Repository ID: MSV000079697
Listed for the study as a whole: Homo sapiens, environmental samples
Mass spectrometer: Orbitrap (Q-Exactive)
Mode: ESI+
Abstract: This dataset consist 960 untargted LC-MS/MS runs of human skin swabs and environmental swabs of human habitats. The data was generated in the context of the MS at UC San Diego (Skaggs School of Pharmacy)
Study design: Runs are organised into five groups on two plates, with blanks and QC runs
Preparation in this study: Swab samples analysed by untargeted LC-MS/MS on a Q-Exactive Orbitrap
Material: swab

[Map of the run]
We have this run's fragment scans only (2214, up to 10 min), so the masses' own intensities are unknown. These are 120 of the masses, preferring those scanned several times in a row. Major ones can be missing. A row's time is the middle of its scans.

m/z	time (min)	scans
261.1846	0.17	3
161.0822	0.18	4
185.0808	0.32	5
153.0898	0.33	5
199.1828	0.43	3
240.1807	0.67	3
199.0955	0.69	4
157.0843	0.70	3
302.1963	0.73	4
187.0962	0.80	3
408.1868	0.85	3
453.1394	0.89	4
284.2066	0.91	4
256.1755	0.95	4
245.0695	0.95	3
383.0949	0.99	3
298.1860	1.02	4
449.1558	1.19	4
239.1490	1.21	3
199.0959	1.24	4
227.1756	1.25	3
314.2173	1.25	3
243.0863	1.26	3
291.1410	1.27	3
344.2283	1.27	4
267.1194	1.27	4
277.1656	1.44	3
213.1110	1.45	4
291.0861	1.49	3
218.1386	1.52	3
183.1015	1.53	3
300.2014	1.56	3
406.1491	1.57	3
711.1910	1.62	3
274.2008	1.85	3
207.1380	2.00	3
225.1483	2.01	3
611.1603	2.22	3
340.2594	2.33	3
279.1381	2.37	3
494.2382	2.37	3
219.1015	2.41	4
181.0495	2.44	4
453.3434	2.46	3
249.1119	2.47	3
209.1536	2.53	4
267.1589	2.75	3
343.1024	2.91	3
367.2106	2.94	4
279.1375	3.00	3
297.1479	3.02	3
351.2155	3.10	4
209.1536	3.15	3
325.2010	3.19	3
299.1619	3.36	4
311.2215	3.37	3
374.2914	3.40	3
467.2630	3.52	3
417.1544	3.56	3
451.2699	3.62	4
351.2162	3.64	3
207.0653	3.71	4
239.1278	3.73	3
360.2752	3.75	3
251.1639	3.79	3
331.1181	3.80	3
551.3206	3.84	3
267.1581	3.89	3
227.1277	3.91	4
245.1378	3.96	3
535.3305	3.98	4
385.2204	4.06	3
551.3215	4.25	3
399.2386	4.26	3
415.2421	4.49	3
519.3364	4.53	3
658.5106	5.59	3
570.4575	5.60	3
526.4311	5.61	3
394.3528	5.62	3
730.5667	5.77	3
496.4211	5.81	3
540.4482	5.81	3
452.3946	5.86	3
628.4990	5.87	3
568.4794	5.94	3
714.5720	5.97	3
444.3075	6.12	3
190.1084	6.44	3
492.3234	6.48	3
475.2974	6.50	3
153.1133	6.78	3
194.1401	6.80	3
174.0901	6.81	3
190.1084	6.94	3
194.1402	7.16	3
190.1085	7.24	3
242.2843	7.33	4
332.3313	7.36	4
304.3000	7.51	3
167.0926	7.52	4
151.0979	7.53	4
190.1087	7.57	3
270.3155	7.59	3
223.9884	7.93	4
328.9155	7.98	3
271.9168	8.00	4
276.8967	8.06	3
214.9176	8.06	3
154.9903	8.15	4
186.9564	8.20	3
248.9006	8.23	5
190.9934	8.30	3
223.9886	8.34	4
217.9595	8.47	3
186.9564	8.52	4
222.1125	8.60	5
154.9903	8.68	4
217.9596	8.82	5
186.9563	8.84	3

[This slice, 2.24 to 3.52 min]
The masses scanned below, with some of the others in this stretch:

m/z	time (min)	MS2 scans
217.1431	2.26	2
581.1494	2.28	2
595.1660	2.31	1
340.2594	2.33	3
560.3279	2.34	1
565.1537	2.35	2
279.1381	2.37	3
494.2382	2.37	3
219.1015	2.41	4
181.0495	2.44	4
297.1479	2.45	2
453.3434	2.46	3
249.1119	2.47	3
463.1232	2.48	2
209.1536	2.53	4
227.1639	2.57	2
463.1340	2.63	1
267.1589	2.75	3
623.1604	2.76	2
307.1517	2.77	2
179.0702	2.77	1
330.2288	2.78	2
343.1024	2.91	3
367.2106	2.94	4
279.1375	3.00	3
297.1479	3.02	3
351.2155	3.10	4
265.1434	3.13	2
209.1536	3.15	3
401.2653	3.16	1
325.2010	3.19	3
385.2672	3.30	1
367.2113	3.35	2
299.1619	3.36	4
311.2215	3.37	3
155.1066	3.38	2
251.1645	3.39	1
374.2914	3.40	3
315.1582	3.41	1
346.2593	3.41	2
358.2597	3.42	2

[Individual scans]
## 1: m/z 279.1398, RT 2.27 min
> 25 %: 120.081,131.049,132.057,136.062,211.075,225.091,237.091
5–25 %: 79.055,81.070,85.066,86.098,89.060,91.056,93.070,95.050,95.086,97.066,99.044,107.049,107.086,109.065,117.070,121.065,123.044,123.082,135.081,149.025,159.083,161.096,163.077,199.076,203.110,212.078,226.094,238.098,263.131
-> Low-mass fragments fit 136.062 C5H6N5+, 135.081 C9H11O+, 123.044 C7H7O2+, 121.065 C8H9O+, 117.070 C9H9+, 109.065 C7H9O+, 107.086 C8H11+, 107.049 C7H7O+, 99.044 C5H7O2+, 95.086 C7H11+, 95.050 C6H7O+, 93.070 C7H9+, 89.060 C4H9O2+, 81.070 C6H9+.

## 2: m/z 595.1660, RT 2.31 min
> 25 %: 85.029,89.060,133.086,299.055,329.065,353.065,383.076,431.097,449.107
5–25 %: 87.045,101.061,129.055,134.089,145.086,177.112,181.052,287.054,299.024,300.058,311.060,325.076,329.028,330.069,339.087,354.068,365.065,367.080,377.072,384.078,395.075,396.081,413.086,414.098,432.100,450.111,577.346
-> Ion formula C27H31O15+; adduct and structure open. Estimated probability 1.00.
Assigned peaks:
  85.029: C4H5O2+
  87.045: C4H7O2+
  89.060: C4H9O2+
  129.055: C6H9O3+
  133.086: C6H13O3+
  145.086: C7H13O3+
  177.112: C8H17O4+
  287.054: C15H11O6+
  299.024: C8H11O12+
  299.055: C16H11O6+
  325.076: C11H17O11+
  329.028: C16H9O8+
  329.065: C17H13O7+
  339.087: C19H15O6+
  353.065: C19H13O7+
  377.072: C14H17O12+
  383.076: C20H15O8+
  413.086: C21H17O9+
  431.097: C21H19O10+
  449.107: C21H21O11+

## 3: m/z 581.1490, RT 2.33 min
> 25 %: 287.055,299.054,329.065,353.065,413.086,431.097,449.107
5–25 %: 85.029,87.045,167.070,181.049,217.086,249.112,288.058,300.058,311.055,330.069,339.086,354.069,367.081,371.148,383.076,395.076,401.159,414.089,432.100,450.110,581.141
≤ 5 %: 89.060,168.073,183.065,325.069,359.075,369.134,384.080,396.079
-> C26H28O15, [M+H]+: 2''-O-beta-D-Xylopyranosylorientin or an isomer (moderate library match). O=c1cc(-c2ccc(O)c(O)c2)oc2c(C3OC(CO)C(O)C(O)C3OC3OCC(O)C(O)C3O)c(O)cc(O)c12.
Assigned peaks:
  287.055: C15H11O6+
  299.054: C16H11O6+
  311.055: C17H11O6+
  329.065: C17H13O7+
  339.086: C19H15O6+
  353.065: C19H13O7+
  359.075: C18H15O8+
  367.081: C20H15O7+
  383.076: C20H15O8+
  413.086: C21H17O9+
  431.097: C21H19O10+
  449.107: C21H21O11+

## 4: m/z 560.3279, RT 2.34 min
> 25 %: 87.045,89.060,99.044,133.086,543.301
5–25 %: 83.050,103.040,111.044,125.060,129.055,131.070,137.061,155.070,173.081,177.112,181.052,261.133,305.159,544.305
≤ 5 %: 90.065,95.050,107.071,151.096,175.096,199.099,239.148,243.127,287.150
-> C24H50NO13+; most likely C24H46O13 as [M+NH4]+. No structure assigned. Estimated probability 0.96.
Assigned peaks:
  83.050: C5H7O+
  87.045: C4H7O2+
  89.060: C4H9O2+
  95.050: C6H7O+
  99.044: C5H7O2+
  107.071: C4H11O3+
  111.044: C6H7O2+
  125.060: C7H9O2+
  129.055: C6H9O3+
  131.070: C6H11O3+
  133.086: C6H13O3+
  151.096: C6H15O4+
  155.070: C8H11O3+
  173.081: C8H13O4+
  175.096: C8H15O4+
  177.112: C8H17O4+
  239.148: C10H23O6+
  261.133: C12H21O6+
  287.150: C14H23O6+
  305.159: C14H25O7+
  543.301: C24H47O13+ loss of NH3

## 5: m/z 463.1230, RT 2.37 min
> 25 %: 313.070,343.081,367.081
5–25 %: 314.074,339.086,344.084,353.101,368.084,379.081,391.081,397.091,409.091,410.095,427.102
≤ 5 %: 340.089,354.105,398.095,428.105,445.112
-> Ion formula C22H23O11+; adduct and structure open. Estimated probability 1.00. Likely class: Flavonoids.
Assigned peaks:
  313.070: C17H13O6+
  339.086: C19H15O6+
  343.081: C18H15O7+
  353.101: C20H17O6+
  367.081: C20H15O7+
  379.081: C21H15O7+
  391.081: C22H15O7+
  397.091: C21H17O8+
  409.091: C22H17O8+ loss of 3 H2O
  427.102: C22H19O9+ loss of 2 H2O
  445.112: C22H21O10+ loss of H2O

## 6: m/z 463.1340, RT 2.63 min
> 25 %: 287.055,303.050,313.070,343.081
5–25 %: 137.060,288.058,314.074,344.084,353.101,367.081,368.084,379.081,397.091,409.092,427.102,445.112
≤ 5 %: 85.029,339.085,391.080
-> Formula candidates: C21H23N2O10+ 0.69. The first would be C21H22N2O10 as [M+H]+. Under C21H23N2O10+: assigned product ions: 367.081 C20H15O7+, 353.101 C20H17O6+, 343.081 C18H15O7+, 339.085 C19H15O6+, 313.070 C17H13O6+, 303.050 C15H11O7+, 287.055 C15H11O6+, 137.060 C8H9O2+, 85.029 C4H5O2+.

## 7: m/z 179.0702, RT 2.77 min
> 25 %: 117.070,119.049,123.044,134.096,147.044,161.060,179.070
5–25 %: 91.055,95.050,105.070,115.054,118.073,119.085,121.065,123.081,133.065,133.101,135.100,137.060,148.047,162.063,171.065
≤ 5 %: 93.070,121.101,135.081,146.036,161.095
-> [M+H]+ of C10H10O3; probably Coniferyl aldehyde, COc1cc(C=CC=O)ccc1O or a near isomer. Estimated probability 0.81.
Assigned peaks:
  91.055: C7H7+ loss of C3H4O3
  93.070: C7H9+ loss of C3H2O3
  95.050: C6H7O+ loss of C4H4O2
  105.070: C8H9+ loss of C2H2O3
  115.054: C9H7+ loss of CH2O2 + H2O
  117.070: C9H9+ loss of CH2O3
  119.049: C8H7O+ loss of C2H4O2
  121.065: C8H9O+ loss of C2H2O2
  123.044: C7H7O2+ loss of C3H4O
  123.081: C8H11O+ loss of C2O2
  133.065: C9H9O+ loss of CH2O2
  135.081: C9H11O+ loss of CO2
  137.060: C8H9O2+ loss of C2H2O
  147.044: C9H7O2+ loss of CH4O
  161.060: C10H9O2+ loss of H2O
  179.070: C10H11O3+ precursor
Candidates for C10H10O3 [M+H]+, with the chance of each:
  Coniferyl aldehyde, COc1cc(C=CC=O)ccc1O, p=0.44
  Methyl 4-hydroxycinnamate, COC(=O)C=Cc1ccc(O)cc1, p=0.21
  3-(3-hydroxy-4-methoxyphenyl)prop-2-enal, COc1ccc(C=CC=O)cc1O, p=0.04
  something else, p=0.31

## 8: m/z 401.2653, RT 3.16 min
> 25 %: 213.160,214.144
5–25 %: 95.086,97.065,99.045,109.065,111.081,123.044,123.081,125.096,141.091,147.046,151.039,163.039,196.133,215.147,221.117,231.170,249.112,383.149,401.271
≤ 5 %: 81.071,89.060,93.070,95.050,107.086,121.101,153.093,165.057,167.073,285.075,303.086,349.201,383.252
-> Formula candidates: C20H37N2O6+ 0.18. Low-mass fragments fit 141.091 C8H13O2+, 125.096 C8H13O+, 123.081 C8H11O+, 123.044 C7H7O2+, 111.081 C7H11O+, 109.065 C7H9O+, 99.045 C5H7O2+, 97.065 C6H9O+, 95.086 C7H11+.

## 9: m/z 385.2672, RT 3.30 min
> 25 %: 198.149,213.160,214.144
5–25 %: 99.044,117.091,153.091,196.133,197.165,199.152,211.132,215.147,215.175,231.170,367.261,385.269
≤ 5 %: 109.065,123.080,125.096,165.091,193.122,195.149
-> Low-mass fragments fit 117.091 C6H13O2+, 99.044 C5H7O2+.

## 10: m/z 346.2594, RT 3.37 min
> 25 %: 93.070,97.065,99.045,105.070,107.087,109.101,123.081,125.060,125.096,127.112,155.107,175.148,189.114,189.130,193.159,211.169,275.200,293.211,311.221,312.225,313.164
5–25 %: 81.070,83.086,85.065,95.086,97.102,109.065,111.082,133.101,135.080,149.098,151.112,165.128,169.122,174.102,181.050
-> Ion formula C18H36NO5+; adduct and structure open. Estimated probability 0.96.
Assigned peaks:
  81.070: C6H9+
  83.086: C6H11+
  85.065: C5H9O+
  93.070: C7H9+
  95.086: C7H11+
  97.065: C6H9O+
  97.102: C7H13+
  99.045: C5H7O2+
  105.070: C8H9+
  109.065: C7H9O+
  109.101: C8H13+
  123.081: C8H11O+
  125.060: C7H9O2+
  125.096: C8H13O+
  127.112: C8H15O+
  133.101: C10H13+
  135.080: C9H11O+
  151.112: C10H15O+
  155.107: C9H15O2+
  165.128: C11H17O+
  169.122: C10H17O2+
  175.148: C13H19+
  189.114: C12H15NO+•
  211.169: C13H23O2+
  275.200: C18H27O2+
  293.211: C18H29O3+ loss of 2 H2O + NH3
  311.221: C18H31O4+ loss of H2O + NH3

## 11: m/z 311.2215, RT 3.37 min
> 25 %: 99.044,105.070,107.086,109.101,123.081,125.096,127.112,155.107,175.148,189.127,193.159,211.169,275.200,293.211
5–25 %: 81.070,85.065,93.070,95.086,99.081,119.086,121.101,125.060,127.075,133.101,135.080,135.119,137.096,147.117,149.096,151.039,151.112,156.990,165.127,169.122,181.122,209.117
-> Ion formula C18H31O4+; adduct and structure open. Estimated probability 1.00.
Assigned peaks:
  81.070: C6H9+
  85.065: C5H9O+
  93.070: C7H9+
  95.086: C7H11+
  99.044: C5H7O2+
  99.081: C6H11O+
  105.070: C8H9+
  107.086: C8H11+
  109.101: C8H13+
  119.086: C9H11+
  121.101: C9H13+
  123.081: C8H11O+
  125.060: C7H9O2+
  125.096: C8H13O+
  127.075: C7H11O2+
  127.112: C8H15O+
  133.101: C10H13+
  135.080: C9H11O+
  137.096: C9H13O+
  147.117: C11H15+
  149.096: C10H13O+
  151.039: C8H7O3+
  151.112: C10H15O+
  155.107: C9H15O2+
  165.127: C11H17O+
  169.122: C10H17O2+
  175.148: C13H19+
  181.122: C11H17O2+
  193.159: C13H21O+
  209.117: C12H17O3+
  211.169: C13H23O2+
  275.200: C18H27O2+ loss of 2 H2O
  293.211: C18H29O3+ loss of H2O

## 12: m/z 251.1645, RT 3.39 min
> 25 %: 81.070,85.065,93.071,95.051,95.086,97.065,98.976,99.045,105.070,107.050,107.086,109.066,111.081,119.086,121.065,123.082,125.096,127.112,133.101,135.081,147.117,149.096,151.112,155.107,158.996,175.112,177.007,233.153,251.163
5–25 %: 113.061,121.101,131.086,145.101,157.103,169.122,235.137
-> C15H23O3+; most likely C15H22O3 as [M+H]+. No structure assigned. Estimated probability 0.93.
Assigned peaks:
  81.070: C6H9+
  85.065: C5H9O+
  95.086: C7H11+
  97.065: C6H9O+
  99.045: C5H7O2+
  105.070: C8H9+
  107.050: C7H7O+
  107.086: C8H11+
  111.081: C7H11O+
  119.086: C9H11+
  121.065: C8H9O+
  121.101: C9H13+
  125.096: C8H13O+
  127.112: C8H15O+
  131.086: C10H11+
  133.101: C10H13+
  135.081: C9H11O+
  145.101: C11H13+
  147.117: C11H15+
  149.096: C10H13O+
  151.112: C10H15O+
  155.107: C9H15O2+ loss of C6H8O
  169.122: C10H17O2+ loss of C5H6O
  175.112: C12H15O+ loss of C3H8O2
  233.153: C15H21O2+ loss of H2O
  251.163: C15H23O3+ precursor
Candidates for C15H22O3 [M+H]+, with the chance of each:
  2-cis,4-trans-xanthoxin, CC(C=CC12OC1(C)CC(O)CC2(C)C)=CC=O, p=0.39
  CC(C=CC12OC(CC1(C)C)CC2(C)O)=CC=O, p=0.05
  something else, p=0.56

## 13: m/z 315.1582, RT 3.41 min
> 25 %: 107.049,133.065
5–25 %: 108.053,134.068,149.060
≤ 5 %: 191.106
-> Formula C19H22O4, ion [M+H]+. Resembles Platyphyllonol (O=C(CCc1ccc(O)cc1)CC(O)CCc1ccc(O)cc1) but not peak for peak; possibly an isomer. Compound class: Phenylpropanoids and polyketides > Diarylheptanoids.
Assigned peaks:
  107.049: C7H7O+
  133.065: C9H9O+

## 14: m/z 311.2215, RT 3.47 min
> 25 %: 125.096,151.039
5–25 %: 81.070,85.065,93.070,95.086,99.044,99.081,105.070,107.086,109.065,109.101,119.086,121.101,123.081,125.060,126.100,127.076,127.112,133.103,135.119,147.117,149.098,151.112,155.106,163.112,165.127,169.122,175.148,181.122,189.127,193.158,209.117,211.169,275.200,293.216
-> Ion formula C18H31O4+; adduct and structure open. Estimated probability 1.00.
Assigned peaks:
  81.070: C6H9+
  85.065: C5H9O+
  93.070: C7H9+
  95.086: C7H11+
  99.044: C5H7O2+
  99.081: C6H11O+
  105.070: C8H9+
  107.086: C8H11+
  109.065: C7H9O+
  109.101: C8H13+
  119.086: C9H11+
  121.101: C9H13+
  123.081: C8H11O+
  125.060: C7H9O2+
  125.096: C8H13O+
  127.076: C7H11O2+
  127.112: C8H15O+
  147.117: C11H15+
  151.039: C8H7O3+
  151.112: C10H15O+
  155.106: C9H15O2+
  163.112: C11H15O+
  165.127: C11H17O+
  169.122: C10H17O2+
  175.148: C13H19+
  181.122: C11H17O2+
  193.158: C13H21O+
  209.117: C12H17O3+
  211.169: C13H23O2+
  275.200: C18H27O2+ loss of 2 H2O

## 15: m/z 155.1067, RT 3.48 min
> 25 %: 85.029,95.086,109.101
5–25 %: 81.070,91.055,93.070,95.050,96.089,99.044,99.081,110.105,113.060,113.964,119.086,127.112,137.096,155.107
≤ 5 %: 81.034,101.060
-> Ion formula C9H15O2+; adduct and structure open. Estimated probability 1.00.
Assigned peaks:
  81.034: C5H5O+ loss of C4H10O
  81.070: C6H9+ loss of C3H6O2
  85.029: C4H5O2+ loss of C5H10
  91.055: C7H7+
  93.070: C7H9+ loss of C2H6O2
  95.050: C6H7O+ loss of C3H8O
  95.086: C7H11+ loss of C2H4O2
  99.044: C5H7O2+ loss of C4H8
  99.081: C6H11O+ loss of C3H4O
  101.060: C5H9O2+ loss of C4H6
  109.101: C8H13+ loss of CH2O2
  113.060: C6H9O2+ loss of C3H6
  119.086: C9H11+ loss of 2 H2O
  127.112: C8H15O+ loss of CO
  137.096: C9H13O+ loss of H2O
  155.107: C9H15O2+ precursor

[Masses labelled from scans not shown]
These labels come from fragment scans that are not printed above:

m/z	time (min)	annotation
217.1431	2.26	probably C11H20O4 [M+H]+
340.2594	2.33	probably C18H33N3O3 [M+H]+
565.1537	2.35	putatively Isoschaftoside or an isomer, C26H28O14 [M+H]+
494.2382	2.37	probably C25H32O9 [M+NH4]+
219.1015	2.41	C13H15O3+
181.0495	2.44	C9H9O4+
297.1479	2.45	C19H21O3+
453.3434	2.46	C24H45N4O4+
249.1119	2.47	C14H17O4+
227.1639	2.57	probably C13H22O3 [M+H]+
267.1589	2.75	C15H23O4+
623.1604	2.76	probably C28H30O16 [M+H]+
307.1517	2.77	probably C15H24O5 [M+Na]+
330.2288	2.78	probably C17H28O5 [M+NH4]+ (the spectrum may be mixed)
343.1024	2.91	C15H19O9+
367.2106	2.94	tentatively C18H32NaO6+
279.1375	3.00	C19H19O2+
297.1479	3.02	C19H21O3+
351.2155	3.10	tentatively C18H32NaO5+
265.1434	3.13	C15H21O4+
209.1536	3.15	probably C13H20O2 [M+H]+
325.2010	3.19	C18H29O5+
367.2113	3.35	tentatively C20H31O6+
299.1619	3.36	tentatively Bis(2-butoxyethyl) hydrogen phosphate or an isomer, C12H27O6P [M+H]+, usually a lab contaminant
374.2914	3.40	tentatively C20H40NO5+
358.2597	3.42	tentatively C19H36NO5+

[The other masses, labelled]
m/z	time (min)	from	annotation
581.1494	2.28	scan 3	tentatively 2''-O-beta-D-Xylopyranosylorientin or an isomer, C26H28O15 [M+H]+
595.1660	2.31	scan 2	C27H31O15+
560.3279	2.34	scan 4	probably C24H46O13 [M+NH4]+, in a PEG-type series, so probably a contaminant
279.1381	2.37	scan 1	unassigned
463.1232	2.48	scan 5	C22H23O11+
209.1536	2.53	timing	probably [M+H-H2O]+ of the molecule that gives 227.1639 (C13H22O3)
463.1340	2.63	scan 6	unassigned
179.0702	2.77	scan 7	likely Coniferyl aldehyde or an isomer, C10H10O3 [M+H]+
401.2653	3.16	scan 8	unassigned
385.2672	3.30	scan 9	unassigned
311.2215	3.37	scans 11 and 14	C18H31O4+
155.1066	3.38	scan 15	C9H15O2+
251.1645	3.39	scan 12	probably C15H22O3 [M+H]+
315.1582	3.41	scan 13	tentatively Platyphyllonol or an isomer, C19H22O4 [M+H]+
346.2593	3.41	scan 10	C18H36NO5+

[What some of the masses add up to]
- At 2.57 min, 2 masses probably come from one molecule, C13H22O3: 227.1639 [M+H]+ and 209.1536 [M+H-H2O]+.